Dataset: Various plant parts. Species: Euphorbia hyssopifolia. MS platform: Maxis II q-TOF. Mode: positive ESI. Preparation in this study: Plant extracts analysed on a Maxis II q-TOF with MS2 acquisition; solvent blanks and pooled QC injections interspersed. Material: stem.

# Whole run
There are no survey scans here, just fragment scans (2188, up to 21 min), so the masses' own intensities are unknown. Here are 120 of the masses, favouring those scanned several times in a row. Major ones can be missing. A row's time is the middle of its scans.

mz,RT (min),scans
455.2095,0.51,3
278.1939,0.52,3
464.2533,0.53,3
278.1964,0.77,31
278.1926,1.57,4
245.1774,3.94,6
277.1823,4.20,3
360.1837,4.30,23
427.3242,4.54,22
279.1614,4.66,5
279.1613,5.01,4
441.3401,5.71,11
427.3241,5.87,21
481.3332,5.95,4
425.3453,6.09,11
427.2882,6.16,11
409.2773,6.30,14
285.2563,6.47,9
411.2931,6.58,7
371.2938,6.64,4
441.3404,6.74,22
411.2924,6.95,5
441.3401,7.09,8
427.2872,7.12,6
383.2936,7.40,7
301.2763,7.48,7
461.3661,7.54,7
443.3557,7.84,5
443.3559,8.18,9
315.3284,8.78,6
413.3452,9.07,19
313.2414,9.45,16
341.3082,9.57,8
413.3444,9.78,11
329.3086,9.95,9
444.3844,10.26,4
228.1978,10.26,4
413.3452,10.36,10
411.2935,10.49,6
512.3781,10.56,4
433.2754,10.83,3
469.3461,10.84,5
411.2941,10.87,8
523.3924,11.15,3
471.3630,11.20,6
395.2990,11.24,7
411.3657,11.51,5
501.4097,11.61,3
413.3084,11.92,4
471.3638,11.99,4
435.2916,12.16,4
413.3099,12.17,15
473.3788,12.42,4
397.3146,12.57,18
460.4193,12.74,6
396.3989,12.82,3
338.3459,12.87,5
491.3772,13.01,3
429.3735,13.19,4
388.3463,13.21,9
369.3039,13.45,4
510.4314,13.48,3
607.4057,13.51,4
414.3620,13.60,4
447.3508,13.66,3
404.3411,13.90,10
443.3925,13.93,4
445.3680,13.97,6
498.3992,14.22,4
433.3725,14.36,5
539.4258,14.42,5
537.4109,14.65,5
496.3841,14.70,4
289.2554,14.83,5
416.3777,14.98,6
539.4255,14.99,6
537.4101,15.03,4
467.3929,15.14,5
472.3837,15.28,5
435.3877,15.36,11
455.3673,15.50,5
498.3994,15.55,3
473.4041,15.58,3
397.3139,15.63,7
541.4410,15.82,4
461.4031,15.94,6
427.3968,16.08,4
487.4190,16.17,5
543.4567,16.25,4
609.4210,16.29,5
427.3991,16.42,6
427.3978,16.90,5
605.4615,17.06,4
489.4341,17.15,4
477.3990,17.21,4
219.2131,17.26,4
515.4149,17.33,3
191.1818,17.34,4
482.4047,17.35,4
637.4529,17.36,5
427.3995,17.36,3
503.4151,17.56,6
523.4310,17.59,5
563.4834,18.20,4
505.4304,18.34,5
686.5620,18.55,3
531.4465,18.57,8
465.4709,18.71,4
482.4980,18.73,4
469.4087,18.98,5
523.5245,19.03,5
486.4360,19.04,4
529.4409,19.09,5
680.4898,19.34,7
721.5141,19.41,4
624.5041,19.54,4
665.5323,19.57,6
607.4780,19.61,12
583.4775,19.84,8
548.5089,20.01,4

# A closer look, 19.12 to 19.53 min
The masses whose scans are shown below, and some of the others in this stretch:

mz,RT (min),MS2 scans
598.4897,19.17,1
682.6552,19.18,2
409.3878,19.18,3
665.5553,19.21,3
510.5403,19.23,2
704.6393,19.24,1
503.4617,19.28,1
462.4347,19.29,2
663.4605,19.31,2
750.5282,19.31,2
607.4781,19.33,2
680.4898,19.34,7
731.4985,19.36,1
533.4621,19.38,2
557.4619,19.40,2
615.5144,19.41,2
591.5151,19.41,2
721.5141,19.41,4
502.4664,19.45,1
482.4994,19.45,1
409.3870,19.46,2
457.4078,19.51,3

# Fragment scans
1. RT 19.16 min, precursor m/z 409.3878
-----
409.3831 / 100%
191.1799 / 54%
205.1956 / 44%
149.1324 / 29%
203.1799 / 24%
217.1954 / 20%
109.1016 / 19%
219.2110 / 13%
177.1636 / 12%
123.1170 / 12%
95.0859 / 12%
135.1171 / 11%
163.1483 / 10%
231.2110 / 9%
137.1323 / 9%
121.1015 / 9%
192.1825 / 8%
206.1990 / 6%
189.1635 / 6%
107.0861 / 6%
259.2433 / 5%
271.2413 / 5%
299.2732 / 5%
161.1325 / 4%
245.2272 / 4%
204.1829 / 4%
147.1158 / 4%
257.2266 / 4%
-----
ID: Ion formula probably C30H49+. A better scan would help confirm this. (p = 0.63).
Peak formulas, by exact mass:
95.0859 C7H11+
107.0861 C8H11+
109.1016 C8H13+
135.1171 C10H15+
137.1323 C10H17+
161.1325 C12H17+
163.1483 C12H19+
177.1636 C13H21+
189.1635 C14H21+
191.1799 C14H23+
203.1799 C15H23+
205.1956 C15H25+
217.1954 C16H25+
219.2110 C16H27+
231.2110 C17H27+
245.2272 C18H29+
257.2266 C19H29+
259.2433 C19H31+
271.2413 C20H31+
299.2732 C22H35+
409.3831 precursor

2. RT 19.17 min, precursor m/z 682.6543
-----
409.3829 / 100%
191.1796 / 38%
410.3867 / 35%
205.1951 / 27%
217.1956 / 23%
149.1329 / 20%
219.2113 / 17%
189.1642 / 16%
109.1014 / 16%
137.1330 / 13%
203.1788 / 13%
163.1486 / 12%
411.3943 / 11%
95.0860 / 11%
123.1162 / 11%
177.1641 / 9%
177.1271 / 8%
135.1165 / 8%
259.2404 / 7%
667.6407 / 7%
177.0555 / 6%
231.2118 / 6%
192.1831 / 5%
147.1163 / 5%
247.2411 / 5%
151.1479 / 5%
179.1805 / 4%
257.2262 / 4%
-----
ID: Likely formula C46H80O2 ([M+NH4]+, ion C46H84NO2+). (p = 0.93).
Peak formulas, by exact mass:
95.0860 C7H11+
109.1014 C8H13+
135.1165 C10H15+
137.1330 C10H17+
151.1479 C11H19+
163.1486 C12H19+
177.1271 C12H17O+
177.1641 C13H21+
179.1805 C13H23+
189.1642 C14H21+
191.1796 C14H23+
203.1788 C15H23+
205.1951 C15H25+
217.1956 C16H25+
219.2113 C16H27+
231.2118 C17H27+
247.2411 C18H31+
257.2262 C19H29+
259.2404 C19H31+
409.3829 C30H49+
411.3943 C30H51+

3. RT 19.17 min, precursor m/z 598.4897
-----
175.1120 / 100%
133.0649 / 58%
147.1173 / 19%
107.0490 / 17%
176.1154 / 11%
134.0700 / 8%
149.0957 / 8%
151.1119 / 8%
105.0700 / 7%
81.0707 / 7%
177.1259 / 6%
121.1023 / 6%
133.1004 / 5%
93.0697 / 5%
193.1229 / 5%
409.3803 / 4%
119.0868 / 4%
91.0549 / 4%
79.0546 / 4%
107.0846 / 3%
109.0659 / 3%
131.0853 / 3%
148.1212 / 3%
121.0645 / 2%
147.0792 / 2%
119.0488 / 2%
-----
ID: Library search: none. No confident formula. Small ions: 81.0707 C6H9+.

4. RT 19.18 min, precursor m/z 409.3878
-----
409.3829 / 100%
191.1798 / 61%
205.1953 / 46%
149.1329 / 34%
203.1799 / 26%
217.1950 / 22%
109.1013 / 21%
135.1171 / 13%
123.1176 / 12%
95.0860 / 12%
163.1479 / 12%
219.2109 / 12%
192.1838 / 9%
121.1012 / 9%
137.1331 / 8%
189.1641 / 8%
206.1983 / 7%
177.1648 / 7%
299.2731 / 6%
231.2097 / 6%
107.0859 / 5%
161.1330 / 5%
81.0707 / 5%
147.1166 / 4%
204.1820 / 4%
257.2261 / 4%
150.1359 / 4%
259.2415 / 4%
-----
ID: The ion at 205.1953 would be the monomer if this is a proton-bound dimer. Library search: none. No confident formula. Small ions: 137.1331 C10H17+, 81.0707 C6H9+.

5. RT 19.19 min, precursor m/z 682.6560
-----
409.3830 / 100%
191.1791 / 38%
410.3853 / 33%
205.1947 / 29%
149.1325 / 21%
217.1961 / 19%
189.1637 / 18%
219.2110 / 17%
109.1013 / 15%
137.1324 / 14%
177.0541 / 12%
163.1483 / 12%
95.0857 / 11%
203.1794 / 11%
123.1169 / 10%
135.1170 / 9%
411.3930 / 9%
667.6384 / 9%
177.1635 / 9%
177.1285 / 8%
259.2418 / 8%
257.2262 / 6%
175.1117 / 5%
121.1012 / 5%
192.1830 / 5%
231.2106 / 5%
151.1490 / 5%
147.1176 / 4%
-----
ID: Likely formula C46H80O2 ([M+NH4]+, ion C46H84NO2+). (p = 0.93).
Peak formulas, by exact mass:
95.0857 C7H11+
109.1013 C8H13+
135.1170 C10H15+
137.1324 C10H17+
151.1490 C11H19+
163.1483 C12H19+
175.1117 C12H15O+
177.1285 C12H17O+
177.1635 C13H21+
189.1637 C14H21+
191.1791 C14H23+
203.1794 C15H23+
205.1947 C15H25+
217.1961 C16H25+
219.2110 C16H27+
231.2106 C17H27+
257.2262 C19H29+
259.2418 C19H31+
409.3830 C30H49+

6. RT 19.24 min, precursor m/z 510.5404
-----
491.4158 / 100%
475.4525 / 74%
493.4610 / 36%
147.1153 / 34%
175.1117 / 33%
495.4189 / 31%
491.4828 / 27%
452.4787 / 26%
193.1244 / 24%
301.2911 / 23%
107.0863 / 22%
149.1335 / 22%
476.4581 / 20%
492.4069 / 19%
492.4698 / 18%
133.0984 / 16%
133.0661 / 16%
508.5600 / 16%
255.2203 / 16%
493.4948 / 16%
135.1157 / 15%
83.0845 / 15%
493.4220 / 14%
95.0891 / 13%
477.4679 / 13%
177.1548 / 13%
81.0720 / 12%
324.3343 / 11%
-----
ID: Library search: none. No confident formula. Small ions: 107.0863 C8H11+, 83.0845 C6H11+.

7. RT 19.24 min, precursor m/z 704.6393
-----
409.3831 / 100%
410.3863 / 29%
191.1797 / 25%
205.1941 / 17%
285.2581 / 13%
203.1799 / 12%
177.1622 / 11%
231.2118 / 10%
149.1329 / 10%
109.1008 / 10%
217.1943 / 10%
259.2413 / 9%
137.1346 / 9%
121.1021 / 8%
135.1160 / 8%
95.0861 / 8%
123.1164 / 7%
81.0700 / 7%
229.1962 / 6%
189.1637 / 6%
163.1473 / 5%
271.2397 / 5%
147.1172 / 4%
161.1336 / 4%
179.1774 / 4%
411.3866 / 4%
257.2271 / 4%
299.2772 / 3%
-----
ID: Likely formula C48H78O2 ([M+NH4]+, ion C48H82NO2+). (p = 0.90).
Ranked candidates for C48H78O2 [M+NH4]+:
C=C(C)C1CCC2(C)CCC3(C)C(CCC4C5(C)CCC(OC(=O)CCCCCCCC=CCC=CCC=CCC)C(C)(C)C5CCC43C)C12 (0.09)
CCC=CCC=CCC=CCCCCCCCC(=O)OC1CCC2(C)C(CCC3(C)C2CC=C2C4C(C)C(C)CCC4(C)CCC23C)C1(C)C (0.05)
something else (0.86)
Peak formulas, by exact mass:
81.0700 C6H9+
95.0861 C7H11+
109.1008 C8H13+
135.1160 C10H15+
161.1336 C12H17+
163.1473 C12H19+
177.1622 C13H21+
179.1774 C13H23+
189.1637 C14H21+
191.1797 C14H23+
203.1799 C15H23+
205.1941 C15H25+
217.1943 C16H25+
229.1962 C17H25+
231.2118 C17H27+
259.2413 C19H31+
271.2397 C20H31+
285.2581 C21H33+
409.3831 C30H49+

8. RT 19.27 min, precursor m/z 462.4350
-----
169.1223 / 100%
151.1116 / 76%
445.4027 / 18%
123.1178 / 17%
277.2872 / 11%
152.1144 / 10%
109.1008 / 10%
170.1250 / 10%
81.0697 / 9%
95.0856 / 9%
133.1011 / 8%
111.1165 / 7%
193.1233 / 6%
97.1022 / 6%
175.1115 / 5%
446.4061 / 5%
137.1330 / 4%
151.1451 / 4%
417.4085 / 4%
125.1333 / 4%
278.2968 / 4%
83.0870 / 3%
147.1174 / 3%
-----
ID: Likely formula C30H52O2 ([M+NH4]+, ion C30H56NO2+). (p = 0.75).
Peak formulas, by exact mass:
81.0697 C6H9+
95.0856 C7H11+
97.1022 C7H13+
109.1008 C8H13+
111.1165 C8H15+
133.1011 C10H13+
137.1330 C10H17+
151.1116 C10H15O+
169.1223 C10H17O2+
175.1115 C12H15O+
193.1233 C12H17O2+
277.2872 C20H37+
445.4027 C30H53O2+ (NH3 lost)

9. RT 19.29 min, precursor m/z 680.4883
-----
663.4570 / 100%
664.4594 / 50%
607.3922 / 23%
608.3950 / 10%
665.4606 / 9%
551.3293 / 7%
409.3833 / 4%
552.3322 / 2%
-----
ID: Tentatively Tris(2,4-di-tert-butylphenyl)phosphate, CC(C)(C)c1ccc(OP(=O)(Oc2ccc(C(C)(C)C)cc2C(C)(C)C)Oc2ccc(C(C)(C)C)cc2C(C)(C)C)c(C(C)(C)C)c1 (C42H63O4P, [M+NH4]+). (p = 0.67).
Ranked candidates for C42H63O4P [M+NH4]+:
Tris(2,4-di-tert-butylphenyl)phosphate, CC(C)(C)c1ccc(OP(=O)(Oc2ccc(C(C)(C)C)cc2C(C)(C)C)Oc2ccc(C(C)(C)C)cc2C(C)(C)C)c(C(C)(C)C)c1 (0.67)
something else (0.33)
Peak formulas, by exact mass:
551.3293 C34H48O4P+
607.3922 C38H56O4P+ (C4H11N lost)
663.4570 C42H64O4P+ (NH3 lost)

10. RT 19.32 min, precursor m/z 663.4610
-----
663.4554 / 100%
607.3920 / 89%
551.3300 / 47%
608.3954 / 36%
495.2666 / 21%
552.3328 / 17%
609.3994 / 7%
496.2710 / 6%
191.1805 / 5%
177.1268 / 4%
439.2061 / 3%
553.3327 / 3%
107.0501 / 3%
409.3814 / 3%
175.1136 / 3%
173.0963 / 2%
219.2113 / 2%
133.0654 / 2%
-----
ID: Elutes with scan 9, and the two masses fit one molecule, C42H63O4P, as [M+NH4]+ there and [M+H]+ here. [M+H]+ of C42H63O4P, probably Tris(2,4-di-tert-butylphenyl)phosphate, CC(C)(C)c1ccc(OP(=O)(Oc2ccc(C(C)(C)C)cc2C(C)(C)C)Oc2ccc(C(C)(C)C)cc2C(C)(C)C)c(C(C)(C)C)c1. (p = 0.88). Class: Organic phosphoric acids and derivatives.
Ranked candidates for C42H63O4P [M+H]+:
Tris(2,4-di-tert-butylphenyl)phosphate, CC(C)(C)c1ccc(OP(=O)(Oc2ccc(C(C)(C)C)cc2C(C)(C)C)Oc2ccc(C(C)(C)C)cc2C(C)(C)C)c(C(C)(C)C)c1 (0.88)
something else (0.12)
Peak formulas, by exact mass:
177.1268 C12H17O+
191.1805 C14H23+
495.2666 C30H40O4P+
551.3300 C34H48O4P+
607.3920 C38H56O4P+ (C4H8 lost)
663.4554 precursor

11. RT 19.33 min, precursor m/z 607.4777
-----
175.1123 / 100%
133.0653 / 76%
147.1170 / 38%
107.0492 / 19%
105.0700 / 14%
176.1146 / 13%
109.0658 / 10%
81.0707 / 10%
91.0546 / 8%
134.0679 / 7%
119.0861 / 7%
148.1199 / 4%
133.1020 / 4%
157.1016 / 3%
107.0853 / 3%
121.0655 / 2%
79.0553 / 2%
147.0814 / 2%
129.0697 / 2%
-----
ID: Ion formula probably C40H63O4+. A better scan would help confirm this. (p = 0.54).
Peak formulas, by exact mass:
81.0707 C6H9+
91.0546 C7H7+
105.0700 C8H9+
107.0492 C7H7O+
109.0658 C7H9O+
119.0861 C9H11+
133.0653 C9H9O+
175.1123 C12H15O+

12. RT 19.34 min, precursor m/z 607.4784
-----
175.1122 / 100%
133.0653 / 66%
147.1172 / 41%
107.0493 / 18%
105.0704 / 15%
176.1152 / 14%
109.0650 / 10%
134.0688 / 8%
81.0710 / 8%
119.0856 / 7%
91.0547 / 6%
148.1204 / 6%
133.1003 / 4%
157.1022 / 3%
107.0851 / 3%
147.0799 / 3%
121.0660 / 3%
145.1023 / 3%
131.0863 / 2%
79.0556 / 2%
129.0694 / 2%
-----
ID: Ion formula probably C40H63O4+. A better scan would help confirm this. (p = 0.58).
Peak formulas, by exact mass:
81.0710 C6H9+
91.0547 C7H7+
105.0704 C8H9+
107.0493 C7H7O+
109.0650 C7H9O+
119.0856 C9H11+
133.0653 C9H9O+
175.1122 C12H15O+

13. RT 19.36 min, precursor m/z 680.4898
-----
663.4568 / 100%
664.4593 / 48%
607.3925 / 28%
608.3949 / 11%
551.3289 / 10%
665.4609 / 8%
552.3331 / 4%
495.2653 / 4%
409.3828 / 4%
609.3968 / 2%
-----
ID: Elutes with scan 10, and the two masses fit one molecule, C42H63O4P, as [M+H]+ there and [M+NH4]+ here. Tentatively Tris(2,4-di-tert-butylphenyl)phosphate, CC(C)(C)c1ccc(OP(=O)(Oc2ccc(C(C)(C)C)cc2C(C)(C)C)Oc2ccc(C(C)(C)C)cc2C(C)(C)C)c(C(C)(C)C)c1 (C42H63O4P, [M+NH4]+). (p = 0.67).
Ranked candidates for C42H63O4P [M+NH4]+:
Tris(2,4-di-tert-butylphenyl)phosphate, CC(C)(C)c1ccc(OP(=O)(Oc2ccc(C(C)(C)C)cc2C(C)(C)C)Oc2ccc(C(C)(C)C)cc2C(C)(C)C)c(C(C)(C)C)c1 (0.67)
something else (0.33)
Peak formulas, by exact mass:
551.3289 C34H48O4P+
607.3925 C38H56O4P+ (C4H11N lost)
663.4568 C42H64O4P+ (NH3 lost)

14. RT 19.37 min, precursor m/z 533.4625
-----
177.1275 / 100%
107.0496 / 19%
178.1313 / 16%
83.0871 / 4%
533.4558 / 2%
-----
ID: Ion formula probably C34H61O4+. A better scan would help confirm this. (p = 0.63).
Peak formulas, by exact mass:
107.0496 C7H7O+
177.1275 C12H17O+
533.4558 precursor

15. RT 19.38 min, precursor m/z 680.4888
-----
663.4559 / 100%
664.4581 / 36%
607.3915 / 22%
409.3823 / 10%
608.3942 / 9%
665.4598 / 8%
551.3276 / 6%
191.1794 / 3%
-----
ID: Comes out with scan 10, and the two masses fit one molecule, C42H63O4P, as [M+H]+ there and [M+NH4]+ here. Without that clue: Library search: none. Formula candidates: C42H66NO6+, score 0.10.

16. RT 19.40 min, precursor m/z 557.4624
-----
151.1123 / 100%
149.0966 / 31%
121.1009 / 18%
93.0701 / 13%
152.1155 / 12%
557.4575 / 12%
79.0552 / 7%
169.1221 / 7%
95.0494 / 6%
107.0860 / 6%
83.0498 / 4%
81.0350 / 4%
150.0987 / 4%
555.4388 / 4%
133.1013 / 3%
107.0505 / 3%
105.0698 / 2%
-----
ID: Ion formula probably C36H61O4+. A better scan would help confirm this. (p = 0.55).
Peak formulas, by exact mass:
79.0552 C6H7+
93.0701 C7H9+
95.0494 C6H7O+
107.0860 C8H11+
149.0966 C10H13O+
151.1123 C10H15O+
169.1221 C10H17O2+
557.4575 precursor

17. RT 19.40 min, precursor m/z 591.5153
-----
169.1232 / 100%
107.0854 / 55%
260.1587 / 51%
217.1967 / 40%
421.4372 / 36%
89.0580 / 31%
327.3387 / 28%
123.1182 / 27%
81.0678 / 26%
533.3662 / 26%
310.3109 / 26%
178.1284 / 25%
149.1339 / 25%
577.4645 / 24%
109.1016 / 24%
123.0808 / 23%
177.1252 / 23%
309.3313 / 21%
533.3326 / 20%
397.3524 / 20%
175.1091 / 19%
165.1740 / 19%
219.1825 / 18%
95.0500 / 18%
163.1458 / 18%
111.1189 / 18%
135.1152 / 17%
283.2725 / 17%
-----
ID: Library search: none. No confident formula. Small ions: 89.0580 C4H9O2+.

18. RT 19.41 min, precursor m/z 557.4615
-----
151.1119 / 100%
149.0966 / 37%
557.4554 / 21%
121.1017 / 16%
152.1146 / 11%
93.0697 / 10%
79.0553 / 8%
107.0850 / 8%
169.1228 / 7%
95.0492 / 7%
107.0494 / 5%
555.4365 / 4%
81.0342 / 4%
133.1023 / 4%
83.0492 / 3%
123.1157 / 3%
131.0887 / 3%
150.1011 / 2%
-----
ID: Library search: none. Formula candidates: C36H61O4+, score 0.10. Small ions: 79.0553 C6H7+.

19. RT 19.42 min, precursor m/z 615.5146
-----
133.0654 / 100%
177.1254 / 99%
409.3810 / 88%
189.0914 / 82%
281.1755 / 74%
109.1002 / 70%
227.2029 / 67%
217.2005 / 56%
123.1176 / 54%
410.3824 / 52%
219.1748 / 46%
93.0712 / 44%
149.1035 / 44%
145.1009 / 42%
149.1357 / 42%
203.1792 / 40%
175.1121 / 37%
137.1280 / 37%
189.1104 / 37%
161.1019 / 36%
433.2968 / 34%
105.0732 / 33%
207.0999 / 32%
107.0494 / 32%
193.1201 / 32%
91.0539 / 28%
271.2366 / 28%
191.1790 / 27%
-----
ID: Ion formula probably C39H68NO4+. What was isolated is the M+1 isotope of that ion. (p = 0.52)

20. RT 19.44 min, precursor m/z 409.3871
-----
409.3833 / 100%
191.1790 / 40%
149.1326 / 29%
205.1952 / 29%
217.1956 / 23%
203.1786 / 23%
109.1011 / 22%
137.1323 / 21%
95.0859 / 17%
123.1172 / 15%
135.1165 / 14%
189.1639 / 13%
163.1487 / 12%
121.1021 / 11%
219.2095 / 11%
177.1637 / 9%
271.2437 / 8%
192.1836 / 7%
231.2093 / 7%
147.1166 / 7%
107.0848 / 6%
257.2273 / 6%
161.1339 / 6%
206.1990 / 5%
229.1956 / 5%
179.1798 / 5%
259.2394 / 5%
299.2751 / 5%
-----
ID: The ion at 205.1952 would be the monomer if this is a proton-bound dimer. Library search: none. Formula candidates: C30H49+, score 0.34. Small ions: 163.1487 C12H19+.

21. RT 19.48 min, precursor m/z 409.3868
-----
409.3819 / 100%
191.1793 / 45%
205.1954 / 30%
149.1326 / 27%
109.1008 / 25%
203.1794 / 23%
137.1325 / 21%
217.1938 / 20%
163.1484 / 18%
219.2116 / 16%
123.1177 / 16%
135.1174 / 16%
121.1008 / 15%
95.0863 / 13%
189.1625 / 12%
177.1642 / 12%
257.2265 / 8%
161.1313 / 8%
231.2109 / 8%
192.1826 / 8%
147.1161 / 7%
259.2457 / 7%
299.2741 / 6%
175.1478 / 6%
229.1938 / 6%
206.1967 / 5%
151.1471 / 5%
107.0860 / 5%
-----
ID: Composition C30H49+; not identified further. A better scan would help confirm this. (p = 0.94).
Peak formulas, by exact mass:
95.0863 C7H11+
107.0860 C8H11+
109.1008 C8H13+
135.1174 C10H15+
137.1325 C10H17+
151.1471 C11H19+
161.1313 C12H17+
163.1484 C12H19+
175.1478 C13H19+
177.1642 C13H21+
189.1625 C14H21+
191.1793 C14H23+
203.1794 C15H23+
205.1954 C15H25+
217.1938 C16H25+
219.2116 C16H27+
229.1938 C17H25+
231.2109 C17H27+
257.2265 C19H29+
299.2741 C22H35+
409.3819 precursor

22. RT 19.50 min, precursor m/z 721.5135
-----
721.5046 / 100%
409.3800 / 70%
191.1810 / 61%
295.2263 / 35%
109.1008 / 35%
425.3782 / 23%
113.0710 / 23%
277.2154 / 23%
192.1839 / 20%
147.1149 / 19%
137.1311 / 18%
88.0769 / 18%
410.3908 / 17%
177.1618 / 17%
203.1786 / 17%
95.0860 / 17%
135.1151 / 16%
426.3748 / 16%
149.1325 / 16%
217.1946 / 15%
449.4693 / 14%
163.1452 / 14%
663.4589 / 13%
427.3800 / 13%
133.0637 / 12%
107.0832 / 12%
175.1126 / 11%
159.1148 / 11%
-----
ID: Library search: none. No confident formula. Small ions: 88.0769 C4H10NO+.

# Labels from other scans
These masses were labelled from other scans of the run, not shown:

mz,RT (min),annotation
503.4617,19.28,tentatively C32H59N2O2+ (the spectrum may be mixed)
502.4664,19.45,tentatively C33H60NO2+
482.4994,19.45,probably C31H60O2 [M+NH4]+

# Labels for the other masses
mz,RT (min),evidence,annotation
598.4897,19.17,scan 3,no label
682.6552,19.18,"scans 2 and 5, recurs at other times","probably C46H80O2 [M+NH4]+ (perhaps background, or a peak's tail)"
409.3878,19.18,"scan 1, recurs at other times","tentatively C30H49+ (perhaps background, or a peak's tail)"
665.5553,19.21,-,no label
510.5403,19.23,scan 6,no label
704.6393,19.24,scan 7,probably C48H78O2 [M+NH4]+
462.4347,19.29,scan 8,probably C30H52O2 [M+NH4]+
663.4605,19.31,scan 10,"likely Tris(2,4-di-tert-butylphenyl)phosphate, C42H63O4P [M+H]+, usually a lab contaminant"
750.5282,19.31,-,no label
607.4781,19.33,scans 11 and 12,tentatively C40H63O4+
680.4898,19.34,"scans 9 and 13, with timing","probably [M+NH4]+ of the molecule that gives 663.4605 (likely Tris(2,4-di-tert-butylphenyl)phosphate), usually a lab contaminant"
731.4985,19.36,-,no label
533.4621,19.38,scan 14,tentatively C34H61O4+
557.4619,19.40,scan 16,tentatively C36H61O4+
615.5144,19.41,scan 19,perhaps an isotope peak of C39H68NO4+
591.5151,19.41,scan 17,no label
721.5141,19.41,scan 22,no label
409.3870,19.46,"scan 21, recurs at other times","probably C30H49+ (perhaps background, or a peak's tail)"
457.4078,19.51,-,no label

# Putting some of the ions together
- At 19.31 min, 2 masses probably come from one molecule, likely Tris(2,4-di-tert-butylphenyl)phosphate (C42H63O4P), usually a lab contaminant: 663.4605 [M+H]+ and 680.4898 [M+NH4]+.